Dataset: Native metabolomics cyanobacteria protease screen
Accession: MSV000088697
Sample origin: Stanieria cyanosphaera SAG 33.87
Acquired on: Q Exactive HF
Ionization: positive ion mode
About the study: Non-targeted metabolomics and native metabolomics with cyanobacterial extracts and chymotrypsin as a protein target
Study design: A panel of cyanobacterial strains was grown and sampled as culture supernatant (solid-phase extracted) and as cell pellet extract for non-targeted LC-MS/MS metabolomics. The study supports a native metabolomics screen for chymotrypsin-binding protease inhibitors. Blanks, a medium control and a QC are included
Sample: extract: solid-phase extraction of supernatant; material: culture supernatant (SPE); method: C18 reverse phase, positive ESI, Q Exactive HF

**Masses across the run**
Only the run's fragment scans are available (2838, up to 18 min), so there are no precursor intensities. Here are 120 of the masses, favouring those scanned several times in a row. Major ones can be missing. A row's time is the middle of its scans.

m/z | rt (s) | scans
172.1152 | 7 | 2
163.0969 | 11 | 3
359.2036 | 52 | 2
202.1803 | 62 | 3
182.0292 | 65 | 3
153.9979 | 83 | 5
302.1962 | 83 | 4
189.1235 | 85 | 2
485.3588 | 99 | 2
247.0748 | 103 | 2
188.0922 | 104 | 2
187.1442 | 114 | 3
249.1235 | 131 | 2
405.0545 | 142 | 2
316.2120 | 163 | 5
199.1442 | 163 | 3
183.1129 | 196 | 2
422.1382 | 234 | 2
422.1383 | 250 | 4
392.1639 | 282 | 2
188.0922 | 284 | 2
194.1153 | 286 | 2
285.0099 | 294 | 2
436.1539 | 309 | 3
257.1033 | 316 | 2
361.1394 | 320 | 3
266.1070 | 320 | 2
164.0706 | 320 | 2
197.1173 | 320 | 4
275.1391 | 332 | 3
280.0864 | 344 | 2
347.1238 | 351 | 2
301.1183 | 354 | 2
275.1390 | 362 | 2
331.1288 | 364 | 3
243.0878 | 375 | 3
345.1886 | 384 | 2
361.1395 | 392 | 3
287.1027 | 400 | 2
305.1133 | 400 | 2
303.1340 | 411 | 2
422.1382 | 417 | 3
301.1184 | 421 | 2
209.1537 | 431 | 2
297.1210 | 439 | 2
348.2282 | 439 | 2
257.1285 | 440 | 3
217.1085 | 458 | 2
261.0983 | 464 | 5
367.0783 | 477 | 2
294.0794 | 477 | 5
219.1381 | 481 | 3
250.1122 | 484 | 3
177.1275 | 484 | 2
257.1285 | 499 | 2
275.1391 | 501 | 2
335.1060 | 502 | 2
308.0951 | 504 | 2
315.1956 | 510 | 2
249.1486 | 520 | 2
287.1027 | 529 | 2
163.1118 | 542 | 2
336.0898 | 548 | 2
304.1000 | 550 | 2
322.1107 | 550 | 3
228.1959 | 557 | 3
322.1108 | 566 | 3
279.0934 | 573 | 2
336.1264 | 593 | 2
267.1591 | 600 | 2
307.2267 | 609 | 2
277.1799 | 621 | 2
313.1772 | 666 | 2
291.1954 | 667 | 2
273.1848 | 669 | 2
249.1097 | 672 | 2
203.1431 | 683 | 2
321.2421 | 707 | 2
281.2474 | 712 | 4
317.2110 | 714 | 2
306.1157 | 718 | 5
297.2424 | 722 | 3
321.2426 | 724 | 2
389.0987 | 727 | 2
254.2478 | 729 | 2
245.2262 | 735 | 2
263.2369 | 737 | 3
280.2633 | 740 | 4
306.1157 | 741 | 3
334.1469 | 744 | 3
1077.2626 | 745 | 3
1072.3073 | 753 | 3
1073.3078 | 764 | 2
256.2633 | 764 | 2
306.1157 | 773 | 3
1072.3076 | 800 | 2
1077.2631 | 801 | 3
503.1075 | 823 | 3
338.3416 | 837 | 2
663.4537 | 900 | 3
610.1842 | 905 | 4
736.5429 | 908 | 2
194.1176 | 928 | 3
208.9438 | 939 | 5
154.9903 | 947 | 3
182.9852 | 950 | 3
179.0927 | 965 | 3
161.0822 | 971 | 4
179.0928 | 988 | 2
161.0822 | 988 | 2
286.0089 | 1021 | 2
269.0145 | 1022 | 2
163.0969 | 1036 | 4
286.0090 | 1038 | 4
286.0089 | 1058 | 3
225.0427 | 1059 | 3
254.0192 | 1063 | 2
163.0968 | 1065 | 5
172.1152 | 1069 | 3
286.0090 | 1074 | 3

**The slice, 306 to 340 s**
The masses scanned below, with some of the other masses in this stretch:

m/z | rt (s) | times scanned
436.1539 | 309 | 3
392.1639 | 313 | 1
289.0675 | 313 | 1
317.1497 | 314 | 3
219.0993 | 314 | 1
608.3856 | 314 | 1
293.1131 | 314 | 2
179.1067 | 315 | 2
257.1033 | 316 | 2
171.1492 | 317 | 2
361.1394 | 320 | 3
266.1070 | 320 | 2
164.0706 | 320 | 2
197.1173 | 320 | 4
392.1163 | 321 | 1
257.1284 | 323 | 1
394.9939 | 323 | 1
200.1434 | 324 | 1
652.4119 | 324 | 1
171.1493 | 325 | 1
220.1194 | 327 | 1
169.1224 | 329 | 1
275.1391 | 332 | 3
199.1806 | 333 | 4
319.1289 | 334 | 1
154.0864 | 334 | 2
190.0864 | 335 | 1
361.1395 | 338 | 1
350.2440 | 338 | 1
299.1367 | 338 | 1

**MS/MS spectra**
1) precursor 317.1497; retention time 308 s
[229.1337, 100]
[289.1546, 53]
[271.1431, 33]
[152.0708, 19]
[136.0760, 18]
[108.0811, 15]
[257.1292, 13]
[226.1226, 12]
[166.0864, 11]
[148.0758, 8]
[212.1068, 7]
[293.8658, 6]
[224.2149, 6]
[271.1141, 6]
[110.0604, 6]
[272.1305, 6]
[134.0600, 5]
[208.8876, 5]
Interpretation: Ion C17H21N2O4+, likely [M+H]+ of C17H20N2O4; structure open.
Peaks:
- 289.1546: C16H21N2O3+ (CO lost)
- 257.1292: C15H17N2O2+ (C2H4O2 lost)
- 229.1337: C14H17N2O+ (C3H4O3 lost)
- 226.1226: C15H16NO+ (C2H5NO3 lost)
- 212.1068: C14H14NO+
- 166.0864: C9H12NO2+
- 152.0708: C8H10NO2+
- 148.0758: C9H10NO+
- 136.0760: C8H10NO+
- 134.0600: C8H8NO+
- 110.0604: C6H8NO+
- 108.0811: C7H10N+

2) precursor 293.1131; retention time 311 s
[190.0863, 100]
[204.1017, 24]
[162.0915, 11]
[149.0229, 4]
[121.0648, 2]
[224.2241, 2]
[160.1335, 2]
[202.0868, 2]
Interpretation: Ion C14H17N2O5+, likely [M+H]+ of C14H16N2O5; structure open.
Peaks:
- 204.1017: C12H14NO2+ (C2H3NO3 lost)
- 190.0863: C11H12NO2+
- 162.0915: C10H12NO+

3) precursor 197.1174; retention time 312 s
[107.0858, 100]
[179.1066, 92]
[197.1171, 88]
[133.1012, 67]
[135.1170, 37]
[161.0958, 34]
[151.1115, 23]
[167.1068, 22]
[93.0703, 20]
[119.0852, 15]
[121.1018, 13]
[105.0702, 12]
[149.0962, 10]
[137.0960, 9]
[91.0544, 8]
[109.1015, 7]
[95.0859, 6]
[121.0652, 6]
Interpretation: [M+H]+, C11H16O3, CC1(C)CC(O)CC2(C)OC(=O)C=C12, Loliolide [level 2]. Belongs to Organoheterocyclic compounds > Benzofurans.
Peaks:
- 197.1171: precursor
- 179.1066: C11H15O2+ (H2O lost)
- 161.0958: C11H13O+ (2 H2O lost)
- 151.1115: C10H15O+ (CH2O2 lost)
- 137.0960: C9H13O+ (C2H4O2 lost)
- 135.1170: C10H15+ (CH2O3 lost)
- 133.1012: C10H13+ (CH2O2 + H2O lost)
- 121.0652: C8H9O+ (C3H8O2 lost)
- 119.0852: C9H11+ (C2H6O3 lost)
- 109.1015: C8H13+ (C3H4O3 lost)
- 107.0858: C8H11+ (C3H6O3 lost)
- 105.0702: C8H9+ (C3H8O3 lost)
- 95.0859: C7H11+
- 93.0703: C7H9+
- 91.0544: C7H7+

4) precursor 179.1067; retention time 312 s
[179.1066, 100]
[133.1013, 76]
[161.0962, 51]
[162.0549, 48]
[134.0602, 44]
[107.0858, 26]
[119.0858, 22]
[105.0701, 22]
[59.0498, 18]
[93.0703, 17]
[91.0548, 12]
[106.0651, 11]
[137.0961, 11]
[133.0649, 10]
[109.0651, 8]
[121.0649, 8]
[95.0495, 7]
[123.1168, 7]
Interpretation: Ion formula C11H15O2+; adduct and structure open.
Peaks:
- 179.1066: precursor
- 161.0962: C11H13O+ (H2O lost)
- 137.0961: C9H13O+ (C2H2O lost)
- 133.1013: C10H13+ (CH2O2 lost)
- 133.0649: C9H9O+ (C2H6O lost)
- 123.1168: C9H15+ (C2O2 lost)
- 121.0649: C8H9O+ (C3H6O lost)
- 119.0858: C9H11+ (C2H4O2 lost)
- 109.0651: C7H9O+ (C4H6O lost)
- 107.0858: C8H11+ (C3H4O2 lost)
- 105.0701: C8H9+ (C3H6O2 lost)
- 95.0495: C6H7O+ (C5H8O lost)
- 93.0703: C7H9+ (C4H6O2 lost)
- 91.0548: C7H7+ (C4H8O2 lost)
- 59.0498: C3H7O+

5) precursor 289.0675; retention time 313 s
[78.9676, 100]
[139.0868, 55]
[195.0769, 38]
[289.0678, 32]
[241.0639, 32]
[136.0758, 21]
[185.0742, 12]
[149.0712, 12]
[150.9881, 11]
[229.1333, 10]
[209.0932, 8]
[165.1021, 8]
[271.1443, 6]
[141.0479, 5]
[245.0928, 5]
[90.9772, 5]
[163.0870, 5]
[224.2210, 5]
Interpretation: Precursor loses CH4S to 241.0639. Candidate ion formulas, none certain: C11H17N2O3S2+, score 0.74. Top candidate: [M+H]+ of C11H16N2O3S2. If C11H17N2O3S2+: fragments: 241.0639 C10H13N2O3S+, 209.0932 C10H13N2O3+, 195.0769 C9H11N2O3+, 185.0742 C8H13N2OS+, 165.1021 C9H13N2O+, 163.0870 C9H11N2O+, 150.9881 C4H7O2S2+, 149.0712 C8H9N2O+, 141.0479 C6H9N2S+, 139.0868 C7H11N2O+, 136.0758 C8H10NO+, 78.9676 CH3S2+. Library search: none.

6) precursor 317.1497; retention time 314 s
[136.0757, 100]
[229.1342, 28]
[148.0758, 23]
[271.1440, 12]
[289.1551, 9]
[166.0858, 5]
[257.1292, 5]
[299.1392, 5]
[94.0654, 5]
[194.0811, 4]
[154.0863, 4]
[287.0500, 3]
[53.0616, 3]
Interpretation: Ion formula C17H21N2O4+; adduct and structure open. Likely class: Tetrapyrroles and derivatives.
Peaks:
- 299.1392: C17H19N2O3+ (H2O lost)
- 289.1551: C16H21N2O3+ (CO lost)
- 271.1440: C16H19N2O2+ (CH2O2 lost)
- 257.1292: C15H17N2O2+ (C2H4O2 lost)
- 229.1342: C14H17N2O+ (C3H4O3 lost)
- 194.0811: C10H12NO3+
- 166.0858: C9H12NO2+
- 154.0863: C8H12NO2+
- 148.0758: C9H10NO+
- 136.0757: C8H10NO+
- 94.0654: C6H8N+

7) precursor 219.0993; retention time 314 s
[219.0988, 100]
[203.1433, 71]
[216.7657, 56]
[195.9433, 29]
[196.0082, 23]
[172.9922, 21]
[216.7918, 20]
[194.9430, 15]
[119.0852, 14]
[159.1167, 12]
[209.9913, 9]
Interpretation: Ion formula C11H16NaO3+; adduct and structure open. This ion alone may not settle the call.

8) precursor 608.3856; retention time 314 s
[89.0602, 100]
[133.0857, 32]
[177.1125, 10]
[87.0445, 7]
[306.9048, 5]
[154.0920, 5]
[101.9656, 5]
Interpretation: C26H54O14, seen as [M+NH4]+; assigned to HO-PEG13-OH, OCCOCCOCCOCCOCCOCCOCCOCCOCCOCCOCCOCCOCCO. Likely class: Organooxygen compounds.
Structure candidates for C26H54O14 [M+NH4]+, most likely first:
- HO-PEG13-OH, OCCOCCOCCOCCOCCOCCOCCOCCOCCOCCOCCOCCOCCO 96%
- other 4%
Peaks:
- 177.1125: C8H17O4+ from *CCOCCOCCOCCO
- 133.0857: C6H13O3+ from *CCOCCOCCO
- 89.0602: C4H9O2+ from *CCOCCO
- 87.0445: C4H7O2+

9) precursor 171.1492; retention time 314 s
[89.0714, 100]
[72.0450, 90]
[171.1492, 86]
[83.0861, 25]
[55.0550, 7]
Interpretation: Ion C9H19N2O+, likely [M+H]+ of C9H18N2O; structure open.
Structure candidates for C9H18N2O [M+H]+, most likely first:
- 3-Cyclohexyl-1,1-dimethylurea, CN(C)C(=O)NC1CCCCC1 28%
- other 72%
Peaks:
- 171.1492: precursor
- 89.0714: C3H9N2O+ (C6H10 lost)
- 83.0861: C6H11+ (C3H8N2O lost)
- 72.0450: C3H6NO+ (C6H13N lost)
- 55.0550: C4H7+

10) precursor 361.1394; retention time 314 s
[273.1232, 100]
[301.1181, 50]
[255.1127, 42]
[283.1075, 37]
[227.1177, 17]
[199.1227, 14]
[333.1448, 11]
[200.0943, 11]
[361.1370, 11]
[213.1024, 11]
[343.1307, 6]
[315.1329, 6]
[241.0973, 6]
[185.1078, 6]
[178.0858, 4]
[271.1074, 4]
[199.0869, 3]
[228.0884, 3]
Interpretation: Ion C18H21N2O6+, likely [M+H]+ of C18H20N2O6; structure open.
Structure candidates for C18H20N2O6 [M+H]+, most likely first:
- CC1=C(CCC(=O)O)C(=Cc2[nH]c(C=O)c(C)c2CCC(=O)O)NC1=O (in silico) 9%
- Cc1c(-c2[nH]c(C=O)c(CCC(=O)O)c2C)[nH]c(C=O)c1CCC(=O)O (in silico) 3%
- Cc1c(C=O)[nH]c(-c2[nH]c(C=O)c(C)c2CCC(=O)O)c1CCC(=O)O (in silico) 3%
- other 85%
Peaks:
- 361.1370: precursor
- 343.1307: C18H19N2O5+ (H2O lost)
- 333.1448: C17H21N2O5+ (CO lost)
- 301.1181: C16H17N2O4+ (C2H4O2 lost)
- 283.1075: C16H15N2O3+ (C2H6O3 lost)
- 273.1232: C15H17N2O3+ (C3H4O3 lost)
- 255.1127: C15H15N2O2+
- 241.0973: C14H13N2O2+
- 227.1177: C14H15N2O+
- 213.1024: C13H13N2O+
- 200.0943: C12H12N2O+•
- 199.1227: C13H15N2+
- 185.1078: C12H13N2+
- 178.0858: C10H12NO2+

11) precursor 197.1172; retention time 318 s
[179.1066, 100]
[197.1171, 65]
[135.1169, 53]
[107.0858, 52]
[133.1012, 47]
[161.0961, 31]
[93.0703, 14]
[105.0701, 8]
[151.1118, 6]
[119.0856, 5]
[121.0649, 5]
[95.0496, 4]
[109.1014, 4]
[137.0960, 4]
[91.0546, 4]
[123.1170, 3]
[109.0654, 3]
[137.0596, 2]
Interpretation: Loliolide, C11H16O3, [M+H]+, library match (level 2). SMILES CC1(C)CC(O)CC2(C)OC(=O)C=C12.
Peaks:
- 197.1171: precursor
- 179.1066: C11H15O2+ (H2O lost)
- 161.0961: C11H13O+ (2 H2O lost)
- 151.1118: C10H15O+ (CH2O2 lost)
- 137.0960: C9H13O+ (C2H4O2 lost)
- 137.0596: C8H9O2+ (C3H8O lost)
- 135.1169: C10H15+ (CH2O3 lost)
- 133.1012: C10H13+ (CH2O2 + H2O lost)
- 123.1170: C9H15+ (C2H2O3 lost)
- 121.0649: C8H9O+ (C3H8O2 lost)
- 119.0856: C9H11+ (C2H6O3 lost)
- 109.1014: C8H13+ (C3H4O3 lost)
- 109.0654: C7H9O+ (C4H8O2 lost)
- 107.0858: C8H11+ (C3H6O3 lost)
- 105.0701: C8H9+ (C3H8O3 lost)
- 95.0496: C6H7O+
- 93.0703: C7H9+
- 91.0546: C7H7+

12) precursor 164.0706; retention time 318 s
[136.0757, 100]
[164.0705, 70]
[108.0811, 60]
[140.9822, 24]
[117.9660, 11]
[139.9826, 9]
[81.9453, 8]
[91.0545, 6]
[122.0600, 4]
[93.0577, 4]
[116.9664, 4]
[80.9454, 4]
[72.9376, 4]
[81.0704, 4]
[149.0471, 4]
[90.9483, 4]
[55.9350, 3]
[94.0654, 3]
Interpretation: Ion formula C9H10NO2+; adduct and structure open.
Peaks:
- 164.0705: precursor
- 136.0757: C8H10NO+ (CO lost)
- 122.0600: C7H8NO+ (C2H2O lost)
- 108.0811: C7H10N+ (C2O2 lost)
- 91.0545: C7H7+ (C2H3NO2 lost)

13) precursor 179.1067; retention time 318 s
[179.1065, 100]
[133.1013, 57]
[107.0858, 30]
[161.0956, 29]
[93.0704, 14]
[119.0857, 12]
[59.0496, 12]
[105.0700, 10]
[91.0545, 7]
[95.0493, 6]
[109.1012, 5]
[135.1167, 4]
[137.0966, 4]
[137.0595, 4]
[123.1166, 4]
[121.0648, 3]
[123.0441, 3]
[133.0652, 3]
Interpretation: Ion formula C11H15O2+; adduct and structure open.
Peaks:
- 179.1065: precursor
- 161.0956: C11H13O+ (H2O lost)
- 137.0966: C9H13O+ (C2H2O lost)
- 137.0595: C8H9O2+ (C3H6 lost)
- 135.1167: C10H15+ (CO2 lost)
- 133.1013: C10H13+ (CH2O2 lost)
- 133.0652: C9H9O+ (C2H6O lost)
- 123.1166: C9H15+ (C2O2 lost)
- 123.0441: C7H7O2+ (C4H8 lost)
- 121.0648: C8H9O+ (C3H6O lost)
- 119.0857: C9H11+ (C2H4O2 lost)
- 109.1012: C8H13+ (C3H2O2 lost)
- 107.0858: C8H11+ (C3H4O2 lost)
- 105.0700: C8H9+ (C3H6O2 lost)
- 95.0493: C6H7O+ (C5H8O lost)
- 93.0704: C7H9+ (C4H6O2 lost)
- 91.0545: C7H7+ (C4H8O2 lost)
- 59.0496: C3H7O+

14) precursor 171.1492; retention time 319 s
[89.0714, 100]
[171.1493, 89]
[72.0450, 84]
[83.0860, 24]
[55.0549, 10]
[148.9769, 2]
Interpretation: Ion C9H19N2O+, likely [M+H]+ of C9H18N2O; structure open.
Structure candidates for C9H18N2O [M+H]+, most likely first:
- 3-Cyclohexyl-1,1-dimethylurea, CN(C)C(=O)NC1CCCCC1 28%
- other 72%
Peaks:
- 171.1493: precursor
- 89.0714: C3H9N2O+ (C6H10 lost)
- 83.0860: C6H11+ (C3H8N2O lost)
- 72.0450: C3H6NO+ (C6H13N lost)
- 55.0549: C4H7+

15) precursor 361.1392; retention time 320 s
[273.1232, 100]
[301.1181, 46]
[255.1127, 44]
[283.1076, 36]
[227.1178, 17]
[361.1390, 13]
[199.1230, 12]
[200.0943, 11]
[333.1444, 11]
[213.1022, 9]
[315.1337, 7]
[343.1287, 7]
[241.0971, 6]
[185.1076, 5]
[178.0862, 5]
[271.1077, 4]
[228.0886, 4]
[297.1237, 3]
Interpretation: Ion C18H21N2O6+, likely [M+H]+ of C18H20N2O6; structure open.
Structure candidates for C18H20N2O6 [M+H]+, most likely first:
- CC1=C(CCC(=O)O)C(=Cc2[nH]c(C=O)c(C)c2CCC(=O)O)NC1=O (in silico) 9%
- Cc1c(-c2[nH]c(C=O)c(CCC(=O)O)c2C)[nH]c(C=O)c1CCC(=O)O (in silico) 3%
- Cc1c(C=O)[nH]c(-c2[nH]c(C=O)c(C)c2CCC(=O)O)c1CCC(=O)O (in silico) 3%
- other 85%
Peaks:
- 361.1390: precursor
- 343.1287: C18H19N2O5+ (H2O lost)
- 333.1444: C17H21N2O5+ (CO lost)
- 301.1181: C16H17N2O4+ (C2H4O2 lost)
- 283.1076: C16H15N2O3+ (C2H6O3 lost)
- 273.1232: C15H17N2O3+ (C3H4O3 lost)
- 255.1127: C15H15N2O2+
- 241.0971: C14H13N2O2+
- 227.1178: C14H15N2O+
- 213.1022: C13H13N2O+
- 200.0943: C12H12N2O+•
- 199.1230: C13H15N2+
- 185.1076: C12H13N2+
- 178.0862: C10H12NO2+

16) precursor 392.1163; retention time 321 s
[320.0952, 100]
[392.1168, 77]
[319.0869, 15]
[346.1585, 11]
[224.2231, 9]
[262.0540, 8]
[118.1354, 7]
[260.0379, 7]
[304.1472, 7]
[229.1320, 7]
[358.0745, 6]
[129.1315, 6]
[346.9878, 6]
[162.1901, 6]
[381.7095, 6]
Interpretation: Candidate ion formulas, none certain: C19H22NO6S+, score 0.43. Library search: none.

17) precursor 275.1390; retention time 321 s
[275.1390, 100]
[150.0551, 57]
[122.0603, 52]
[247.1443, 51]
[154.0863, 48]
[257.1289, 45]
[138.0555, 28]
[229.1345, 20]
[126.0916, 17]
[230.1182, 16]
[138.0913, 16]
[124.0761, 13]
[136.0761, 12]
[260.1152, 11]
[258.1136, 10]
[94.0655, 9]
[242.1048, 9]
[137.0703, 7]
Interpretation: Ion C15H19N2O3+, likely [M+H]+ of C15H18N2O3; structure open.
Peaks:
- 275.1390: precursor
- 260.1152: C14H16N2O3+•
- 258.1136: C15H16NO3+ (NH3 lost)
- 257.1289: C15H17N2O2+ (H2O lost)
- 247.1443: C14H19N2O2+ (CO lost)
- 242.1048: C14H14N2O2+•
- 230.1182: C14H16NO2+ (CH3NO lost)
- 229.1345: C14H17N2O+ (CH2O2 lost)
- 154.0863: C8H12NO2+
- 150.0551: C8H8NO2+
- 138.0913: C8H12NO+
- 138.0555: C7H8NO2+
- 136.0761: C8H10NO+
- 126.0916: C7H12NO+
- 124.0761: C7H10NO+
- 122.0603: C7H8NO+
- 94.0655: C6H8N+

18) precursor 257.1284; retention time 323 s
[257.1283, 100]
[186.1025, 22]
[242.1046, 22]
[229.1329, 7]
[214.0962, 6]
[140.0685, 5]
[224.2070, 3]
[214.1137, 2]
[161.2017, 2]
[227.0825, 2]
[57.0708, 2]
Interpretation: Best ion formula, uncertain: C15H17N2O2+.

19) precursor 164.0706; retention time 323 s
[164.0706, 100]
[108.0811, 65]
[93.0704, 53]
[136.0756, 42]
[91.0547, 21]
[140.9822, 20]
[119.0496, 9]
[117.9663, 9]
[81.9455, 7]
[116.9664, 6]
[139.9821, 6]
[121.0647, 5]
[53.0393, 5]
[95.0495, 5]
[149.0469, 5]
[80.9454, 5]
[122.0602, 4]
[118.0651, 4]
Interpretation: Ion formula C9H10NO2+; adduct and structure open.
Peaks:
- 164.0706: precursor
- 136.0756: C8H10NO+ (CO lost)
- 122.0602: C7H8NO+ (C2H2O lost)
- 121.0647: C8H9O+ (HNCO lost)
- 119.0496: C8H7O+ (CH3NO lost)
- 118.0651: C8H8N+ (CH2O2 lost)
- 108.0811: C7H10N+ (C2O2 lost)
- 95.0495: C6H7O+ (C3H3NO lost)
- 93.0704: C7H9+ (C2HNO2 lost)
- 91.0547: C7H7+ (C2H3NO2 lost)
- 53.0393: C4H5+

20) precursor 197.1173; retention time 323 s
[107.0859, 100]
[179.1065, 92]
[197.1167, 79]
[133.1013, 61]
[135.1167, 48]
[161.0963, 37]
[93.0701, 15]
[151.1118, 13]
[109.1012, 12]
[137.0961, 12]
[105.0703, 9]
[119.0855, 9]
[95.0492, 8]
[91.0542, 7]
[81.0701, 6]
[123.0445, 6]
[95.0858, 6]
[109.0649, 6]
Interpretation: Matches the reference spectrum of Loliolide. Formula C11H16O3, ion [M+H]+, structure C1C(O)CC(C)(C)C2=CC(=O)OC12C. Class: Organoheterocyclic compounds / Benzofurans.
Peaks:
- 197.1167: precursor
- 179.1065: C11H15O2+ (H2O lost)
- 161.0963: C11H13O+ (2 H2O lost)
- 151.1118: C10H15O+ (CH2O2 lost)
- 137.0961: C9H13O+ (C2H4O2 lost)
- 135.1167: C10H15+ (CH2O3 lost)
- 133.1013: C10H13+ (CH2O2 + H2O lost)
- 123.0445: C7H7O2+ (C4H10O lost)
- 119.0855: C9H11+ (C2H6O3 lost)
- 109.1012: C8H13+ (C3H4O3 lost)
- 109.0649: C7H9O+ (C4H8O2 lost)
- 107.0859: C8H11+ (C3H6O3 lost)
- 105.0703: C8H9+ (C3H8O3 lost)
- 95.0858: C7H11+
- 95.0492: C6H7O+
- 93.0701: C7H9+
- 91.0542: C7H7+
- 81.0701: C6H9+

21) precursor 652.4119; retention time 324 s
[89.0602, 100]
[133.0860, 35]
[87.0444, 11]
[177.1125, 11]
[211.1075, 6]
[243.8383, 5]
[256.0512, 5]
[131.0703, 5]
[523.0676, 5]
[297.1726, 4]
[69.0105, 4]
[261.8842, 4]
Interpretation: [M+NH4]+ of C28H58O15, probably HO-PEG14-OH, OCCOCCOCCOCCOCCOCCOCCOCCOCCOCCOCCOCCOCCOCCO. Likely class: Organooxygen compounds.
Structure candidates for C28H58O15 [M+NH4]+, most likely first:
- HO-PEG14-OH, OCCOCCOCCOCCOCCOCCOCCOCCOCCOCCOCCOCCOCCOCCO 84%
- other 16%
Peaks:
- 177.1125: C8H17O4+ from *CCOCCOCCOCCO
- 133.0860: C6H13O3+ from *CCOCCOCCO
- 131.0703: C6H11O3+
- 89.0602: C4H9O2+ from *CCOCCO
- 87.0444: C4H7O2+

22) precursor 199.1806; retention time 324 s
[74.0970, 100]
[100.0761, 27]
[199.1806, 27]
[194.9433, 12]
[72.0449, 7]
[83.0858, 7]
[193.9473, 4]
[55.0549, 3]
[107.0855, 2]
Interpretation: Ion C11H23N2O+, likely [M+H]+ of C11H22N2O; structure open. Likely class: Organic carbonic acids and derivatives.
Structure candidates for C11H22N2O [M+H]+, most likely first:
- 3-cyclohexyl-1,1-diethylurea, CCN(CC)C(=O)NC1CCCCC1 20%
- other 80%
Peaks:
- 199.1806: precursor
- 100.0761: C5H10NO+ (C6H13N lost)
- 83.0858: C6H11+
- 74.0970: C4H12N+
- 72.0449: C3H6NO+

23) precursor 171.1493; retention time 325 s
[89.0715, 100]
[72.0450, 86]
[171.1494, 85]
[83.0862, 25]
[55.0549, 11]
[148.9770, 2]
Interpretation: Ion C9H19N2O+, likely [M+H]+ of C9H18N2O; structure open.
Structure candidates for C9H18N2O [M+H]+, most likely first:
- 3-Cyclohexyl-1,1-dimethylurea, CN(C)C(=O)NC1CCCCC1 28%
- other 72%
Peaks:
- 171.1494: precursor
- 89.0715: C3H9N2O+ (C6H10 lost)
- 83.0862: C6H11+ (C3H8N2O lost)
- 72.0450: C3H6NO+ (C6H13N lost)
- 55.0549: C4H7+

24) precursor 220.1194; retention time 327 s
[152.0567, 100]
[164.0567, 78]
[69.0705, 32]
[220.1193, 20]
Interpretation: Ion C10H14N5O+, likely [M+H]+ of C10H13N5O; structure open.
Structure candidates for C10H13N5O [M+H]+, most likely first:
- 8-oxo-isopentenyladenine, CC(C)=CCNc1ncnc2[nH]c(=O)[nH]c12 42%
- 6-(3-methylbut-2-enylimino)-3,5-dihydropurin-2-one, CC(C)=CCN=C1NC(=O)NC2=NC=NC21 18%
- other 40%
Peaks:
- 220.1193: precursor
- 164.0567: C6H6N5O+ (C4H8 lost)
- 152.0567: C5H6N5O+ (C5H8 lost)
- 69.0705: C5H9+

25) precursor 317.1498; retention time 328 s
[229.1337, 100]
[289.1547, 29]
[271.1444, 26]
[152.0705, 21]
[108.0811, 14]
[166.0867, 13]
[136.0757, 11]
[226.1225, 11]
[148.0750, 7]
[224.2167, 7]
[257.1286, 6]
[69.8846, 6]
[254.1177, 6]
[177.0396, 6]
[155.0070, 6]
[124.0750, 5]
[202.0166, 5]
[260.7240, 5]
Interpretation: Ion C17H21N2O4+, likely [M+H]+ of C17H20N2O4; structure open.
Peaks:
- 289.1547: C16H21N2O3+ (CO lost)
- 271.1444: C16H19N2O2+ (CH2O2 lost)
- 257.1286: C15H17N2O2+ (C2H4O2 lost)
- 254.1177: C16H16NO2+ (CH5NO2 lost)
- 229.1337: C14H17N2O+ (C3H4O3 lost)
- 226.1225: C15H16NO+ (C2H5NO3 lost)
- 166.0867: C9H12NO2+
- 152.0705: C8H10NO2+
- 136.0757: C8H10NO+
- 124.0750: C7H10NO+
- 108.0811: C7H10N+

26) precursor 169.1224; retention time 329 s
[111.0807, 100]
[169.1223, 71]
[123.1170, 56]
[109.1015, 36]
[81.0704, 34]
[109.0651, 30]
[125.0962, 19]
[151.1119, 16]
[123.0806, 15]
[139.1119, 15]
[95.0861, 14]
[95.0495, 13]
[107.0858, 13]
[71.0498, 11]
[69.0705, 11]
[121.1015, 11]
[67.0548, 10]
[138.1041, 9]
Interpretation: Ion C10H17O2+, likely [M+H]+ of C10H16O2; structure open.
Peaks:
- 169.1223: precursor
- 151.1119: C10H15O+ (H2O lost)
- 139.1119: C9H15O+ (CH2O lost)
- 125.0962: C8H13O+ (C2H4O lost)
- 123.1170: C9H15+ (CH2O2 lost)
- 123.0806: C8H11O+ (C2H6O lost)
- 121.1015: C9H13+ (CH4O2 lost)
- 111.0807: C7H11O+ (C3H6O lost)
- 109.1015: C8H13+ (C2H4O2 lost)
- 109.0651: C7H9O+ (C3H8O lost)
- 107.0858: C8H11+ (C2H6O2 lost)
- 95.0861: C7H11+ (C3H6O2 lost)
- 95.0495: C6H7O+ (C4H10O lost)
- 81.0704: C6H9+ (C4H8O2 lost)
- 71.0498: C4H7O+ (C6H10O lost)
- 69.0705: C5H9+
- 67.0548: C5H7+

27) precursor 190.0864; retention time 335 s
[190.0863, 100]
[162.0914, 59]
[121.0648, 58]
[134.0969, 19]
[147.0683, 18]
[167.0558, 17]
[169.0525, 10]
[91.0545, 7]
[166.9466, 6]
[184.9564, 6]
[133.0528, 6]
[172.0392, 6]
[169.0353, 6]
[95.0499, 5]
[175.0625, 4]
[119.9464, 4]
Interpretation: Ion formula C11H12NO2+; adduct and structure open.
Peaks:
- 190.0863: precursor
- 162.0914: C10H12NO+ (CO lost)
- 147.0683: C9H9NO+•
- 134.0969: C9H12N+ (C2O2 lost)
- 133.0528: C8H7NO+•
- 121.0648: C8H9O+ (C3H3NO lost)
- 95.0499: C6H7O+ (C5H5NO lost)
- 91.0545: C7H7+ (C4H5NO2 lost)

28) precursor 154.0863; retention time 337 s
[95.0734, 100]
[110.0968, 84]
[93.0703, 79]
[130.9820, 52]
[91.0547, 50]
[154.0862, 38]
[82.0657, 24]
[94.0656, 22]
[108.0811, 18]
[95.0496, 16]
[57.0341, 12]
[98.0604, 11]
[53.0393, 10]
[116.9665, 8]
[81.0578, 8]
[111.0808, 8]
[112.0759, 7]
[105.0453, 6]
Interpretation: Ion formula C8H12NO2+; adduct and structure open.
Peaks:
- 154.0862: precursor
- 112.0759: C6H10NO+ (C2H2O lost)
- 111.0808: C7H11O+ (HNCO lost)
- 110.0968: C7H12N+ (CO2 lost)
- 108.0811: C7H10N+ (CH2O2 lost)
- 98.0604: C5H8NO+ (C3H4O lost)
- 95.0496: C6H7O+ (C2H5NO lost)
- 94.0656: C6H8N+ (C2H4O2 lost)
- 93.0703: C7H9+ (CH3NO2 lost)
- 91.0547: C7H7+ (CH5NO2 lost)
- 82.0657: C5H8N+ (C3H4O2 lost)
- 57.0341: C3H5O+ (C5H7NO lost)
- 53.0393: C4H5+

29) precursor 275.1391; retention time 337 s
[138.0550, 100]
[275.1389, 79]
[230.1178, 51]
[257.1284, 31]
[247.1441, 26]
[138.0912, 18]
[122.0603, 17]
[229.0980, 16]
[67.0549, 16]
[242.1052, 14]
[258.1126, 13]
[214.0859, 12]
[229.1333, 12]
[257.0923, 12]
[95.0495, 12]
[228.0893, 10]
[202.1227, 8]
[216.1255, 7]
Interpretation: Ion formula C15H19N2O3+; adduct and structure open.
Peaks:
- 275.1389: precursor
- 258.1126: C15H16NO3+ (NH3 lost)
- 257.1284: C15H17N2O2+ (H2O lost)
- 247.1441: C14H19N2O2+ (CO lost)
- 242.1052: C14H14N2O2+•
- 230.1178: C14H16NO2+ (CH3NO lost)
- 229.1333: C14H17N2O+ (CH2O2 lost)
- 229.0980: C13H13N2O2+ (C2H6O lost)
- 228.0893: C13H12N2O2+•
- 214.0859: C13H12NO2+ (C2H7NO lost)
- 202.1227: C13H16NO+ (C2H3NO2 lost)
- 138.0912: C8H12NO+
- 138.0550: C7H8NO2+
- 122.0603: C7H8NO+
- 95.0495: C6H7O+
- 67.0549: C5H7+

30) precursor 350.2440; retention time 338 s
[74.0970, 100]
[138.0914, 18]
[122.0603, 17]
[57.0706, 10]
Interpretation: C19H32N3O3+ fits the precursor's mass; [M+H]+ of C19H31N3O3. Structure not assigned.
Peaks:
- 138.0914: C8H12NO+
- 122.0603: C7H8NO+
- 74.0970: C4H12N+
- 57.0706: C4H9+

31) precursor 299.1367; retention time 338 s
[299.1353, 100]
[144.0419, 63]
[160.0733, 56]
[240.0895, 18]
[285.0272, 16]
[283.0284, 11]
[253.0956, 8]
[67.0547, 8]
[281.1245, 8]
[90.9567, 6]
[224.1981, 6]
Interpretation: Precursor loses C2H6O to 253.0956. By mass alone: 67.0547 C5H7+. Candidate ion formulas, none certain: C10H24N2O6P+, score 0.19. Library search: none.

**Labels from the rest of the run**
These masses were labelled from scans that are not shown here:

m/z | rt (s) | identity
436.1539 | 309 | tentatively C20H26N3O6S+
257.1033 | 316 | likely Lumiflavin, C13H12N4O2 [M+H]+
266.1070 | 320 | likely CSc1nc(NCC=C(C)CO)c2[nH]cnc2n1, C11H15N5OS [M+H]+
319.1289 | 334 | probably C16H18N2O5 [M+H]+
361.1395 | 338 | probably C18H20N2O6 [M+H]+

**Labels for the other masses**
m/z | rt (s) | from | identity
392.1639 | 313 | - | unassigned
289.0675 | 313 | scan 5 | unassigned
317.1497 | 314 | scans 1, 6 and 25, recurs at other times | probably C17H20N2O4 [M+H]+ (perhaps background, or a peak's tail)
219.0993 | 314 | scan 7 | probably C11H16NaO3+
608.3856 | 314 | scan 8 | HO-PEG13-OH, C26H54O14 [M+NH4]+, usually a lab contaminant
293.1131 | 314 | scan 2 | probably C14H16N2O5 [M+H]+
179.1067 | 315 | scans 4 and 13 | C11H15O2+
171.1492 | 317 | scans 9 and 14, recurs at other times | probably C9H18N2O [M+H]+ (perhaps background, or a peak's tail)
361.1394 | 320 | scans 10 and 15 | probably C18H20N2O6 [M+H]+
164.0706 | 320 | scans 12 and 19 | C9H10NO2+
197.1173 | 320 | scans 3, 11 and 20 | putatively Loliolide, C11H16O3 [M+H]+
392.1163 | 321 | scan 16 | unassigned
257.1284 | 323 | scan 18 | tentatively C15H17N2O2+
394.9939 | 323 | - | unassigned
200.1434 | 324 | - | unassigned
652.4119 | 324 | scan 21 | likely HO-PEG14-OH, C28H58O15 [M+NH4]+, usually a lab contaminant
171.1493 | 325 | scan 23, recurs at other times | probably C9H18N2O [M+H]+ (perhaps background, or a peak's tail)
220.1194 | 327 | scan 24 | probably C10H13N5O [M+H]+
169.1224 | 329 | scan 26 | probably C10H16O2 [M+H]+
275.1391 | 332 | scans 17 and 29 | probably C15H18N2O3 [M+H]+
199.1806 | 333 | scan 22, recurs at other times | probably C11H22N2O [M+H]+ (perhaps background, or a peak's tail)
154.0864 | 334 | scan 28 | C8H12NO2+
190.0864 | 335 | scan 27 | C11H12NO2+
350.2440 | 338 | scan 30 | probably C19H31N3O3 [M+H]+
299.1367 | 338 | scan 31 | unassigned